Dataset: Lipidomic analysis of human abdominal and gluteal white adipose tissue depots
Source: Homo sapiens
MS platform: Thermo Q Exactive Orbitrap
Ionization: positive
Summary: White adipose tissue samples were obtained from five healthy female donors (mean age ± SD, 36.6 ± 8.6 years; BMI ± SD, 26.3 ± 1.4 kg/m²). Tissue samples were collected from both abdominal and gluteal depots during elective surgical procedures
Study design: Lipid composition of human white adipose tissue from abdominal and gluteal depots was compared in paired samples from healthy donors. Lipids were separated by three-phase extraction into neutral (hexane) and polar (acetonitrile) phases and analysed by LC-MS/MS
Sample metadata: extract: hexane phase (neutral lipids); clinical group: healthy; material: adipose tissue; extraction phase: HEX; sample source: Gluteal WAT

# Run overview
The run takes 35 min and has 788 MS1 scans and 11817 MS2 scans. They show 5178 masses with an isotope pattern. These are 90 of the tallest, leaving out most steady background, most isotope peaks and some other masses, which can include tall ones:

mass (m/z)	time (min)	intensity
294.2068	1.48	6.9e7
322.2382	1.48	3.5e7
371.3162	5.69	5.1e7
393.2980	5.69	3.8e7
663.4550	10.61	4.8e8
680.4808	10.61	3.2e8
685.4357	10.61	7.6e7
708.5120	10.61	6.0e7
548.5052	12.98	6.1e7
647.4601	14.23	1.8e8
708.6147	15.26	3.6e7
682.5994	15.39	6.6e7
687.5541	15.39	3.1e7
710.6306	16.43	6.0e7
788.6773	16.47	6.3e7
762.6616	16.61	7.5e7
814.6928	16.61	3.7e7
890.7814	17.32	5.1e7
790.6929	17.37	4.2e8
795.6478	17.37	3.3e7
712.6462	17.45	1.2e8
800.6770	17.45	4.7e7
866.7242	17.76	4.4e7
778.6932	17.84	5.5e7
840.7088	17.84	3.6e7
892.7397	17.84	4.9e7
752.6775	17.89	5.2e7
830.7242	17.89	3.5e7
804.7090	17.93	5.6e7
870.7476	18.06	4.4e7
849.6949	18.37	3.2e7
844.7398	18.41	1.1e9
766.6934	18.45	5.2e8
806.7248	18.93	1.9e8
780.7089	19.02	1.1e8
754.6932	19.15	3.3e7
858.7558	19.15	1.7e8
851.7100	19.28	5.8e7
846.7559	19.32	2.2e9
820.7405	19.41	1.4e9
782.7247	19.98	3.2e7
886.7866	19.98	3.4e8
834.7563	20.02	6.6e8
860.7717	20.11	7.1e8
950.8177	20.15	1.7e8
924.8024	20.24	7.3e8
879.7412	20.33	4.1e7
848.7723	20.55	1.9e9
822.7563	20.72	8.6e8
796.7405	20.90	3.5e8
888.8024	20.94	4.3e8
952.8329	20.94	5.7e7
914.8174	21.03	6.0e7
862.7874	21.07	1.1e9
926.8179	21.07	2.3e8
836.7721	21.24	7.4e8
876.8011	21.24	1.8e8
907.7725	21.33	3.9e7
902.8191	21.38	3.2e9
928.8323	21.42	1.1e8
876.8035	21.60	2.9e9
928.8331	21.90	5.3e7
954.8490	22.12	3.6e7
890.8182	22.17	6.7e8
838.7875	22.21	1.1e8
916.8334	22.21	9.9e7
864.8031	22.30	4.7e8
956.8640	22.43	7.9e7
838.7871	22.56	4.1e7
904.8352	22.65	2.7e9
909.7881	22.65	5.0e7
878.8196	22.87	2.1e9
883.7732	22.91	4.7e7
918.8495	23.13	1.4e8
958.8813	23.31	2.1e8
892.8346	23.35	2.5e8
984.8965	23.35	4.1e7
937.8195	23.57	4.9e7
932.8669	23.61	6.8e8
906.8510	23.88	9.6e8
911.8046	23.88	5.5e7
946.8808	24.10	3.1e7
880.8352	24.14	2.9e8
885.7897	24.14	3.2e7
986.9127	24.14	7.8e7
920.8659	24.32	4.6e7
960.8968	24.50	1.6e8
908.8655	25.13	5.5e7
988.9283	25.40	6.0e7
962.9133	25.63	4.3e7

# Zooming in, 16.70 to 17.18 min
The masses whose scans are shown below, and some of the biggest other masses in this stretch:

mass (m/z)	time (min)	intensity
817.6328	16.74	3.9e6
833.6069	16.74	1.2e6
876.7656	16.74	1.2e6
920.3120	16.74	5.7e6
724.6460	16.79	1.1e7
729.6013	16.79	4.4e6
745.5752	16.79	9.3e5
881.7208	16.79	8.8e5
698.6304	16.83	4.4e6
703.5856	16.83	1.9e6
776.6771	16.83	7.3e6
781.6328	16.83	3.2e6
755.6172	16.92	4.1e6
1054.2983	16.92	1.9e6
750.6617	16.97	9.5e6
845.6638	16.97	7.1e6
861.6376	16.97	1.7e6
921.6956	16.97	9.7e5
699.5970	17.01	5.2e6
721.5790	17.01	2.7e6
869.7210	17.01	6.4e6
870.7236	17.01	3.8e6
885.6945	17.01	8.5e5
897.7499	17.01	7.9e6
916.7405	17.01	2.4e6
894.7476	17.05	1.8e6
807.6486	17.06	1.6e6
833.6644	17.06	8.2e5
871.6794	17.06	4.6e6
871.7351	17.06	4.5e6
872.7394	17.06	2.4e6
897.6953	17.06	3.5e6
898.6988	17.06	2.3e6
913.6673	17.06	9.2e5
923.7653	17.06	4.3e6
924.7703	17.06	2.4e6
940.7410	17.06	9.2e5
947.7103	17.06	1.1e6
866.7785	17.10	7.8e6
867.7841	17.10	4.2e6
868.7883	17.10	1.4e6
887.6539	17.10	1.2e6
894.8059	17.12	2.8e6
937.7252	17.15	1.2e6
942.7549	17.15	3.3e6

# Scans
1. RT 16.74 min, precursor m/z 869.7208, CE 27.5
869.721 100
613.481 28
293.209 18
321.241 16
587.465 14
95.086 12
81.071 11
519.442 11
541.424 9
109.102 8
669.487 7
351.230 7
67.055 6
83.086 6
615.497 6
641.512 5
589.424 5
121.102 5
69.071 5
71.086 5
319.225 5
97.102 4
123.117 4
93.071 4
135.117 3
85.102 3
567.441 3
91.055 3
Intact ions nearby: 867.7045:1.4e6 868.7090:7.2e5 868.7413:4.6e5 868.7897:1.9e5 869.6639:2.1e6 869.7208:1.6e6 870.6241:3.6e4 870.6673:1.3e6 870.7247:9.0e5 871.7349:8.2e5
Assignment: The ion is C53H98NaO7+. Estimated probability 0.91. Likely class: Glycerolipids. A better scan would help confirm this. The spectrum may be mixed.
Annotated peaks:
  67.055 C5H7+
  69.071 C5H9+
  71.086 C5H11+
  81.071 C6H9+
  83.086 C6H11+
  85.102 C6H13+
  91.055 C7H7+
  93.071 C7H9+
  95.086 C7H11+
  97.102 C7H13+
  109.102 C8H13+
  293.209 C16H30NaO3+
  319.225 C18H32NaO3+
  321.241 C18H34NaO3+
  541.424 C33H58NaO4+
  567.441 C35H60NaO4+
  587.465 C35H64NaO5+
  615.497 C37H68NaO5+
  869.721 C53H98NaO7+ precursor

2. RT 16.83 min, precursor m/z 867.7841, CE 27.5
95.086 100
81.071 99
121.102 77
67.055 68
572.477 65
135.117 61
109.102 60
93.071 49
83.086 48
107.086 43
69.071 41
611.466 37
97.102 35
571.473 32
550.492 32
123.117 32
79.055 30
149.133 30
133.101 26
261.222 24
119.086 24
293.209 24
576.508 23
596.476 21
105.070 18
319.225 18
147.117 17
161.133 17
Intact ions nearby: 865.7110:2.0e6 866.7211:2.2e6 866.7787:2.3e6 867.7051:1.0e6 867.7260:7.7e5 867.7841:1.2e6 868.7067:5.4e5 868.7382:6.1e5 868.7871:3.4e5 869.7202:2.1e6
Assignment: Best ion formula, uncertain: C53H104NO7+. The spectrum may be mixed.

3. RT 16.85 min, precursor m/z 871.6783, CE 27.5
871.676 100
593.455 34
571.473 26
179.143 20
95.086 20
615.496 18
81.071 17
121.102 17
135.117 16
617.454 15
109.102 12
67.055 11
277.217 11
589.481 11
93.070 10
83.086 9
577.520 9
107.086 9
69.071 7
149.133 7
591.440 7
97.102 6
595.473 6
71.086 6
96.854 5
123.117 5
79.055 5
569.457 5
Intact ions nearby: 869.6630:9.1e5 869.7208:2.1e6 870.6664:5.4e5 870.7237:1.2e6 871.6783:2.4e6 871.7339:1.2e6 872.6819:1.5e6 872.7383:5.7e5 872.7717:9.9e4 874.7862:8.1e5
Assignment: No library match. Formula: undetermined. Small ions: 109.102 C8H13+, 107.086 C8H11+, 97.102 C7H13+, 95.086 C7H11+, 93.070 C7H9+, 83.086 C6H11+, 81.071 C6H9+, 79.055 C6H7+, 71.086 C5H11+, 69.071 C5H9+, 67.055 C5H7+.

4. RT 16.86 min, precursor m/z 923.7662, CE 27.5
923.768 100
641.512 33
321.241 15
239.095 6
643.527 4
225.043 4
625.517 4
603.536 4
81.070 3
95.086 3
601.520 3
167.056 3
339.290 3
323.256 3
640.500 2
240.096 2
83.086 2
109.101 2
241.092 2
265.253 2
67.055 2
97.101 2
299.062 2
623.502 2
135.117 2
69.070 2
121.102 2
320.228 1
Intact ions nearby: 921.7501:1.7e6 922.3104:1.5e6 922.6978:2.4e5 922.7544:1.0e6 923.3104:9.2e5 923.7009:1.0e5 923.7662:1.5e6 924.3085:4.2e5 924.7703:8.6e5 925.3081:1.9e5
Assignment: Best ion formula, uncertain: C57H104NaO7+.

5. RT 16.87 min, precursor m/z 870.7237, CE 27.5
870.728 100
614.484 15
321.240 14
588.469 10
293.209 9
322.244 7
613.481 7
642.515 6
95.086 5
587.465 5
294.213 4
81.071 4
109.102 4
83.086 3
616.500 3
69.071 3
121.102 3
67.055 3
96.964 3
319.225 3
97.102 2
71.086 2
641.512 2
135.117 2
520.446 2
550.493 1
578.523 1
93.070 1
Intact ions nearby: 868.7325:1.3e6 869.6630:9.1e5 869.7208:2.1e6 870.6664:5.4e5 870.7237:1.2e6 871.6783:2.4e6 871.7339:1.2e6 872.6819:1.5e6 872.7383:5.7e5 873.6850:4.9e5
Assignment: The ion is C53H98NaO7+. The selected precursor is its M+1 isotope peak.

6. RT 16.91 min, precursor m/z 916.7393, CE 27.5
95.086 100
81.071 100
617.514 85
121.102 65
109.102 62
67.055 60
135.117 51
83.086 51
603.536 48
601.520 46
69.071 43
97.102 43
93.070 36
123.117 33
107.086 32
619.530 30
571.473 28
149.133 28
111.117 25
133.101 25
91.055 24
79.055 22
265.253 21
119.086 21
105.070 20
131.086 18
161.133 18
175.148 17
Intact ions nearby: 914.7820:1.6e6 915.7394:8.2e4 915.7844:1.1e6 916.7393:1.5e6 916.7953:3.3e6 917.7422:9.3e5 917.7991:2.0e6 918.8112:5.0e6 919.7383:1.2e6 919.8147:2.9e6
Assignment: Best ion formula, uncertain: C59H98NO6+. The spectrum may be mixed.
Annotated peaks:
  67.055 C5H7+
  69.071 C5H9+
  79.055 C6H7+
  81.071 C6H9+
  83.086 C6H11+
  91.055 C7H7+
  93.070 C7H9+
  95.086 C7H11+
  97.102 C7H13+
  105.070 C8H9+
  107.086 C8H11+
  109.102 C8H13+
  111.117 C8H15+
  119.086 C9H11+
  131.086 C10H11+
  133.101 C10H13+
  161.133 C12H17+
  175.148 C13H19+
  571.473 C37H63O4+
  601.520 C39H69O4+
  603.536 C39H71O4+
  619.530 C39H71O5+

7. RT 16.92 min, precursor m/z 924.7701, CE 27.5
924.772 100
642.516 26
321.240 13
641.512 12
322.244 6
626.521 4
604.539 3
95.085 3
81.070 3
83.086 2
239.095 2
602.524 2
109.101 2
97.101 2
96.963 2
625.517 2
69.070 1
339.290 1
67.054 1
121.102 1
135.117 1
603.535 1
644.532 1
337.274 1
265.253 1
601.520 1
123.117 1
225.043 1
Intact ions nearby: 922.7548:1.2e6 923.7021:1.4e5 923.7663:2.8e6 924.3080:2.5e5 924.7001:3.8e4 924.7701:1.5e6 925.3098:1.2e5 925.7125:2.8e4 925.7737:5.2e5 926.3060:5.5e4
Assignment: Best ion formula, uncertain: C57H104NaO7+. The selected precursor is its M+1 isotope peak.

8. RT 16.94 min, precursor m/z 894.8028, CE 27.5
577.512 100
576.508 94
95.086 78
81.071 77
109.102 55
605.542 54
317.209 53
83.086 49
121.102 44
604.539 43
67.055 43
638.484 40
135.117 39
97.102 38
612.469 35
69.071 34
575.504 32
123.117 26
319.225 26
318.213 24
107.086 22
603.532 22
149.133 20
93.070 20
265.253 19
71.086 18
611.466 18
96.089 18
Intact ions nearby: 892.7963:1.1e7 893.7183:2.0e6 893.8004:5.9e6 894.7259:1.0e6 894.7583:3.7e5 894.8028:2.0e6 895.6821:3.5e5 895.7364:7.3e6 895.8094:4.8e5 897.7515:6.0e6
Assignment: Best ion formula, uncertain: C55H106NO7+. The selected precursor is its M+2 isotope peak. Estimated probability 0.68.

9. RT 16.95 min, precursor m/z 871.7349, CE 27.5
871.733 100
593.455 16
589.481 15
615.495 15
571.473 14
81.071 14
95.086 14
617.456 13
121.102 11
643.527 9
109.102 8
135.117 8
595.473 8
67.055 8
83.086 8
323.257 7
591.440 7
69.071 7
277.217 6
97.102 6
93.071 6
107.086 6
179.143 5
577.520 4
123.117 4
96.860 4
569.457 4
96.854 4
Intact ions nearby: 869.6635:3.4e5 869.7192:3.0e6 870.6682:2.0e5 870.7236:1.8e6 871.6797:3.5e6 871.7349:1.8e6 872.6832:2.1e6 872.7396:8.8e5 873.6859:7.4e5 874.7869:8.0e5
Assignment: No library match. Formula: undetermined. Small ions: 109.102 C8H13+, 107.086 C8H11+, 97.102 C7H13+, 95.086 C7H11+, 93.071 C7H9+, 83.086 C6H11+, 81.071 C6H9+, 69.071 C5H9+, 67.055 C5H7+. The spectrum may be mixed.

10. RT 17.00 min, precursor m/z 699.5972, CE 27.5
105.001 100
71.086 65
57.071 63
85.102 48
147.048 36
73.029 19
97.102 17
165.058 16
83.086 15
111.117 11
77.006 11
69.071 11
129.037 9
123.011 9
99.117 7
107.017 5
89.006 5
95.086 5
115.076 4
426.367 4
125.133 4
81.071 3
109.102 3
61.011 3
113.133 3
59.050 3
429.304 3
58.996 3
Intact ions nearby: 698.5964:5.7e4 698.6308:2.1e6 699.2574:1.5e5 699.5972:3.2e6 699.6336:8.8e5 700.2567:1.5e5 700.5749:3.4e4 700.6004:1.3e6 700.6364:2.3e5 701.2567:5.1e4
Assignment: Likely formula C42H82O5S ([M+H]+, ion C42H83O5S+). Estimated probability 0.72.
Chance of each structure for C42H82O5S [M+H]+:
  octadecyl 3-(3-octadecoxy-3-oxopropyl)sulfinylpropanoate, CCCCCCCCCCCCCCCCCCOC(=O)CCS(=O)CCC(=O)OCCCCCCCCCCCCCCCCCC, p=26%
  something else, p=74%
Annotated peaks:
  57.071 C4H9+
  69.071 C5H9+
  71.086 C5H11+
  73.029 C3H5O2+
  77.006 C2H5OS+
  83.086 C6H11+
  85.102 C6H13+
  89.006 C3H5OS+
  95.086 C7H11+
  97.102 C7H13+
  99.117 C7H15+
  105.001 C3H5O2S+
  107.017 C3H7O2S+
  111.117 C8H15+
  123.011 C3H7O3S+
  129.037 C6H9OS+
  147.048 C6H11O2S+
  165.058 C6H13O3S+

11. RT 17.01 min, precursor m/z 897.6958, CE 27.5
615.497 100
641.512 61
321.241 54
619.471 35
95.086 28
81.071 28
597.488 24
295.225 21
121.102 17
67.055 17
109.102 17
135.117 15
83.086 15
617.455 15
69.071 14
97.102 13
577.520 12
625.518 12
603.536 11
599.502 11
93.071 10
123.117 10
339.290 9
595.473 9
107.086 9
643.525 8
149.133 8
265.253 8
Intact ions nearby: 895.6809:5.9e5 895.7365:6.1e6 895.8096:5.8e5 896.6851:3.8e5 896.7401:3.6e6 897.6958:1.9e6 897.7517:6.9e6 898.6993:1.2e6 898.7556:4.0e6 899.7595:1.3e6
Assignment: The ion is C57H94NaO6+. Estimated probability 0.92. Likely class: Glycerolipids. The spectrum may be mixed.
Annotated peaks:
  67.055 C5H7+
  69.071 C5H9+
  81.071 C6H9+
  83.086 C6H11+
  93.071 C7H9+
  95.086 C7H11+
  97.102 C7H13+
  107.086 C8H11+
  109.102 C8H13+
  265.253 C18H33O+
  295.225 C16H32NaO3+
  321.241 C18H34NaO3+
  597.488 C37H66NaO4+
  599.502 C37H68NaO4+
  619.471 C39H64NaO4+
  625.518 C39H70NaO4+

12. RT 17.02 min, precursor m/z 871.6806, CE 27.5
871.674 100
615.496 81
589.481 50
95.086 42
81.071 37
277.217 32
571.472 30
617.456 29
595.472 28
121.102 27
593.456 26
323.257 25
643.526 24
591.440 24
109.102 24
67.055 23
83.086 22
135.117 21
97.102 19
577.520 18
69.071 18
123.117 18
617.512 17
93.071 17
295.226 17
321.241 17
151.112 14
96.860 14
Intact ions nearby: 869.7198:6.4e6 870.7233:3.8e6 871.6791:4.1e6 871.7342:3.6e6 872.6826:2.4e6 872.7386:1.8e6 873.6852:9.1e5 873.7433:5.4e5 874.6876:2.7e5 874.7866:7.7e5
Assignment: Best ion formula, uncertain: C55H92NaO6+. Estimated probability 0.89. Likely class: Glycerolipids.
Annotated peaks:
  67.055 C5H7+
  69.071 C5H9+
  81.071 C6H9+
  83.086 C6H11+
  93.071 C7H9+
  95.086 C7H11+
  97.102 C7H13+
  109.102 C8H13+
  151.112 C10H15O+
  277.217 C18H29O2+
  295.226 C16H32NaO3+
  321.241 C18H34NaO3+
  323.257 C18H36NaO3+
  571.472 C35H64NaO4+
  591.440 C37H60NaO4+
  593.456 C37H62NaO4+
  595.472 C37H64NaO4+
  617.456 C39H62NaO4+
  871.674 C55H92NaO6+ precursor

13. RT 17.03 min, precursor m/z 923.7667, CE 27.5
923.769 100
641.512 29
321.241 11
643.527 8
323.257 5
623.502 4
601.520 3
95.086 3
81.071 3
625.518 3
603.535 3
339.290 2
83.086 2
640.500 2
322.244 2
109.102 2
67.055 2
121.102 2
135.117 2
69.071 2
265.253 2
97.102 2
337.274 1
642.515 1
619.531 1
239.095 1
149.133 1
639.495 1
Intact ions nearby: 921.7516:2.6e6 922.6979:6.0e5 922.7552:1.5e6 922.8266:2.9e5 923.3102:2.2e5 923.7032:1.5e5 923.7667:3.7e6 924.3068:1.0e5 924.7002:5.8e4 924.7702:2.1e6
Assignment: Best ion formula, uncertain: C57H104NaO7+. A better scan would help confirm this.

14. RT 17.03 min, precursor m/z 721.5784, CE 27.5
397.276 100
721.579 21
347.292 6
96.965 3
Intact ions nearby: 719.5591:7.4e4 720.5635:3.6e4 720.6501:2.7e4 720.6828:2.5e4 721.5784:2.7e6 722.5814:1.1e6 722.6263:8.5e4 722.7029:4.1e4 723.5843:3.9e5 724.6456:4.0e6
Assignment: Elutes with scan 10, and the two masses fit one molecule, C42H82O5S, as [M+H]+ there and [M+Na]+ here. That would make the ion C42H82NaO5S+.
Annotated peaks:
  397.276 C21H42NaO3S+
  721.579 C42H82NaO5S+ precursor

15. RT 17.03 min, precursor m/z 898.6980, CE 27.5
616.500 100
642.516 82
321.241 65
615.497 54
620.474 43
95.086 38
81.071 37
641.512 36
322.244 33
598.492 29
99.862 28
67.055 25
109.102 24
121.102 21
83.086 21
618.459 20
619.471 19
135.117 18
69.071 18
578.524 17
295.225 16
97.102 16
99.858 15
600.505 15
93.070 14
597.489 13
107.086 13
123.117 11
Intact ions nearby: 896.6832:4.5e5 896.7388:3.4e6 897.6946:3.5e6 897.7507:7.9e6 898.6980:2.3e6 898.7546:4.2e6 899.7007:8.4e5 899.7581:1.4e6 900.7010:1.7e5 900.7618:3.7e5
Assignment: Best ion formula, uncertain: C57H94NaO6+. The spectrum may be mixed.

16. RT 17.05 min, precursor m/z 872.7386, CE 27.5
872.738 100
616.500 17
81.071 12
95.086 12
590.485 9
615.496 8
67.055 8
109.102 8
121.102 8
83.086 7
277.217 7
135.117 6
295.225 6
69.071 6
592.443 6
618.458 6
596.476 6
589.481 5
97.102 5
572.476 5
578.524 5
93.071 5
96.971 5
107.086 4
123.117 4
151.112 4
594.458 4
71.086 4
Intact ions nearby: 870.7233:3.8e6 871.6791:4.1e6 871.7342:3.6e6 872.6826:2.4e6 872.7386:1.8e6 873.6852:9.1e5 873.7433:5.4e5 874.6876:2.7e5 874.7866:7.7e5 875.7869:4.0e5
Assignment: Best ion formula, uncertain: C53H100NaO7+. The selected precursor is its M+1 isotope peak. Estimated probability 0.79. The spectrum may be mixed.

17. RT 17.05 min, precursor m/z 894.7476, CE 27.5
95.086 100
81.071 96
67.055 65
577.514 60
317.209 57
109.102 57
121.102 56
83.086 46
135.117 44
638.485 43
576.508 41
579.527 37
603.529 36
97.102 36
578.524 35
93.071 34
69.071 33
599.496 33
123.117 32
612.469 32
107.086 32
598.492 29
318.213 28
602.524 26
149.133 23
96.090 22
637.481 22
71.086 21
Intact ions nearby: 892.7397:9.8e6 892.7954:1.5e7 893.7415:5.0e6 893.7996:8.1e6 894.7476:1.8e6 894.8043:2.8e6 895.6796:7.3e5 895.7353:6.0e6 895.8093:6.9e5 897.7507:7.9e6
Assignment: The ion is C57H98NO6+. Estimated probability 0.97. Likely class: Glycerolipids. The selected precursor is its M+2 isotope peak. The spectrum may be mixed.

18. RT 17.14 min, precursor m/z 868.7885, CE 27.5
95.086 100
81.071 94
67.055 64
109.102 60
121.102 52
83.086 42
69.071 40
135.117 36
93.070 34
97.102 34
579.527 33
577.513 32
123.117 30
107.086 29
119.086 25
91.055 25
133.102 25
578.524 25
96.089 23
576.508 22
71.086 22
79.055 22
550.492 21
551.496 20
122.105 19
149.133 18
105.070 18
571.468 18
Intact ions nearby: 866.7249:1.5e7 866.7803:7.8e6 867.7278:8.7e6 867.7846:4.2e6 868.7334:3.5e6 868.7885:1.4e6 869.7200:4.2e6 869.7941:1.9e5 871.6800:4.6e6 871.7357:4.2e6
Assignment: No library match. Formula: undetermined. Small ions: 133.102 C10H13+, 119.086 C9H11+, 109.102 C8H13+, 107.086 C8H11+, 105.070 C8H9+, 97.102 C7H13+, 95.086 C7H11+, 93.070 C7H9+, 91.055 C7H7+, 83.086 C6H11+, 81.071 C6H9+, 79.055 C6H7+, 71.086 C5H11+, 69.071 C5H9+, 67.055 C5H7+. Often a marker: 91.055 (benzyl or tropylium); isomers are possible. The spectrum may be mixed.

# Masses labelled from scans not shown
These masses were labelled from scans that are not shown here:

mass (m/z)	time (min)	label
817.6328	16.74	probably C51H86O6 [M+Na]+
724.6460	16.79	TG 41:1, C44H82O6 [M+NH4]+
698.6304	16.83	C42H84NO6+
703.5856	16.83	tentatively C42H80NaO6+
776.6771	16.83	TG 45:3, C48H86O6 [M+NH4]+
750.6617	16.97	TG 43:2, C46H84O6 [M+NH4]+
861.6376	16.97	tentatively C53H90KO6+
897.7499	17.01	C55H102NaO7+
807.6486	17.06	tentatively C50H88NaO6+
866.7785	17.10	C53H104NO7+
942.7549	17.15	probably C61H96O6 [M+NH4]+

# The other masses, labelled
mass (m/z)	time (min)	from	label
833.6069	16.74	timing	probably [M+K]+ of the molecule that gives 817.6328 (C51H86O6)
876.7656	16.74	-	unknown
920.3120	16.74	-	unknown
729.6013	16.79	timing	probably [M+Na]+ of the molecule that gives 724.6460 (TG 41:1)
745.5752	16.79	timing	probably [M+K]+ of the molecule that gives 724.6460 (TG 41:1)
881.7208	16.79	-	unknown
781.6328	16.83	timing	probably [M+Na]+ of the molecule that gives 776.6771 (TG 45:3)
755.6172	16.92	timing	probably [M+Na]+ of the molecule that gives 750.6617 (TG 43:2)
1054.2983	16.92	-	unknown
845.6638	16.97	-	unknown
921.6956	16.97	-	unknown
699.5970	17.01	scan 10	probably C42H82O5S [M+H]+
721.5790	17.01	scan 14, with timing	probably [M+Na]+ of the molecule that gives 699.5970 (C42H82O5S)
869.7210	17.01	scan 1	probably C53H98NaO7+ (the spectrum may be mixed)
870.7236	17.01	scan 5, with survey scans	probably an isotope peak of 869.7210
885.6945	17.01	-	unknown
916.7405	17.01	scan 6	tentatively C59H98NO6+ (the spectrum may be mixed)
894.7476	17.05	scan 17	perhaps an isotope peak of C57H98NO6+
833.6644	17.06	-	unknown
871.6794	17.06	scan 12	tentatively C55H92NaO6+
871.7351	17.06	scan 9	unknown
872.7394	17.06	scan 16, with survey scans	probably an isotope peak of 871.7351
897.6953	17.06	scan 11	C57H94NaO6+ (the spectrum may be mixed)
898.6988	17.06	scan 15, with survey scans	probably an isotope peak of 897.6953
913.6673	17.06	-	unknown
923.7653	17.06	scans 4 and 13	tentatively C57H104NaO7+
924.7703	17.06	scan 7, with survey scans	probably an isotope peak of 923.7653
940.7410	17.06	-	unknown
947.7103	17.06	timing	probably [M+Na]+ of the molecule that gives 942.7549 (C61H96O6)
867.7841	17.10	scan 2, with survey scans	probably an isotope peak of 866.7785
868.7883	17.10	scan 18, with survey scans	probably an isotope peak of 866.7785
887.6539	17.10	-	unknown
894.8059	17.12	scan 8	perhaps an isotope peak of C55H106NO7+
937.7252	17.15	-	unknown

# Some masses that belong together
- At 16.74 min, 2 masses probably come from one molecule, C51H86O6: 817.6328 [M+Na]+ and 833.6069 [M+K]+.
- At 16.79 min, 3 masses probably come from one molecule, TG 41:1 (C44H82O6): 724.6460 [M+NH4]+, 729.6013 [M+Na]+ and 745.5752 [M+K]+.
- At 16.83 min, 2 masses probably come from one molecule, TG 45:3 (C48H86O6): 776.6771 [M+NH4]+ and 781.6328 [M+Na]+.
- At 16.97 min, 2 masses probably come from one molecule, TG 43:2 (C46H84O6): 750.6617 [M+NH4]+ and 755.6172 [M+Na]+.
- At 17.01 min, 2 masses probably come from one molecule, C42H82O5S: 699.5970 [M+H]+ and 721.5790 [M+Na]+.
- At 17.15 min, 2 masses probably come from one molecule, C61H96O6: 942.7549 [M+NH4]+ and 947.7103 [M+Na]+.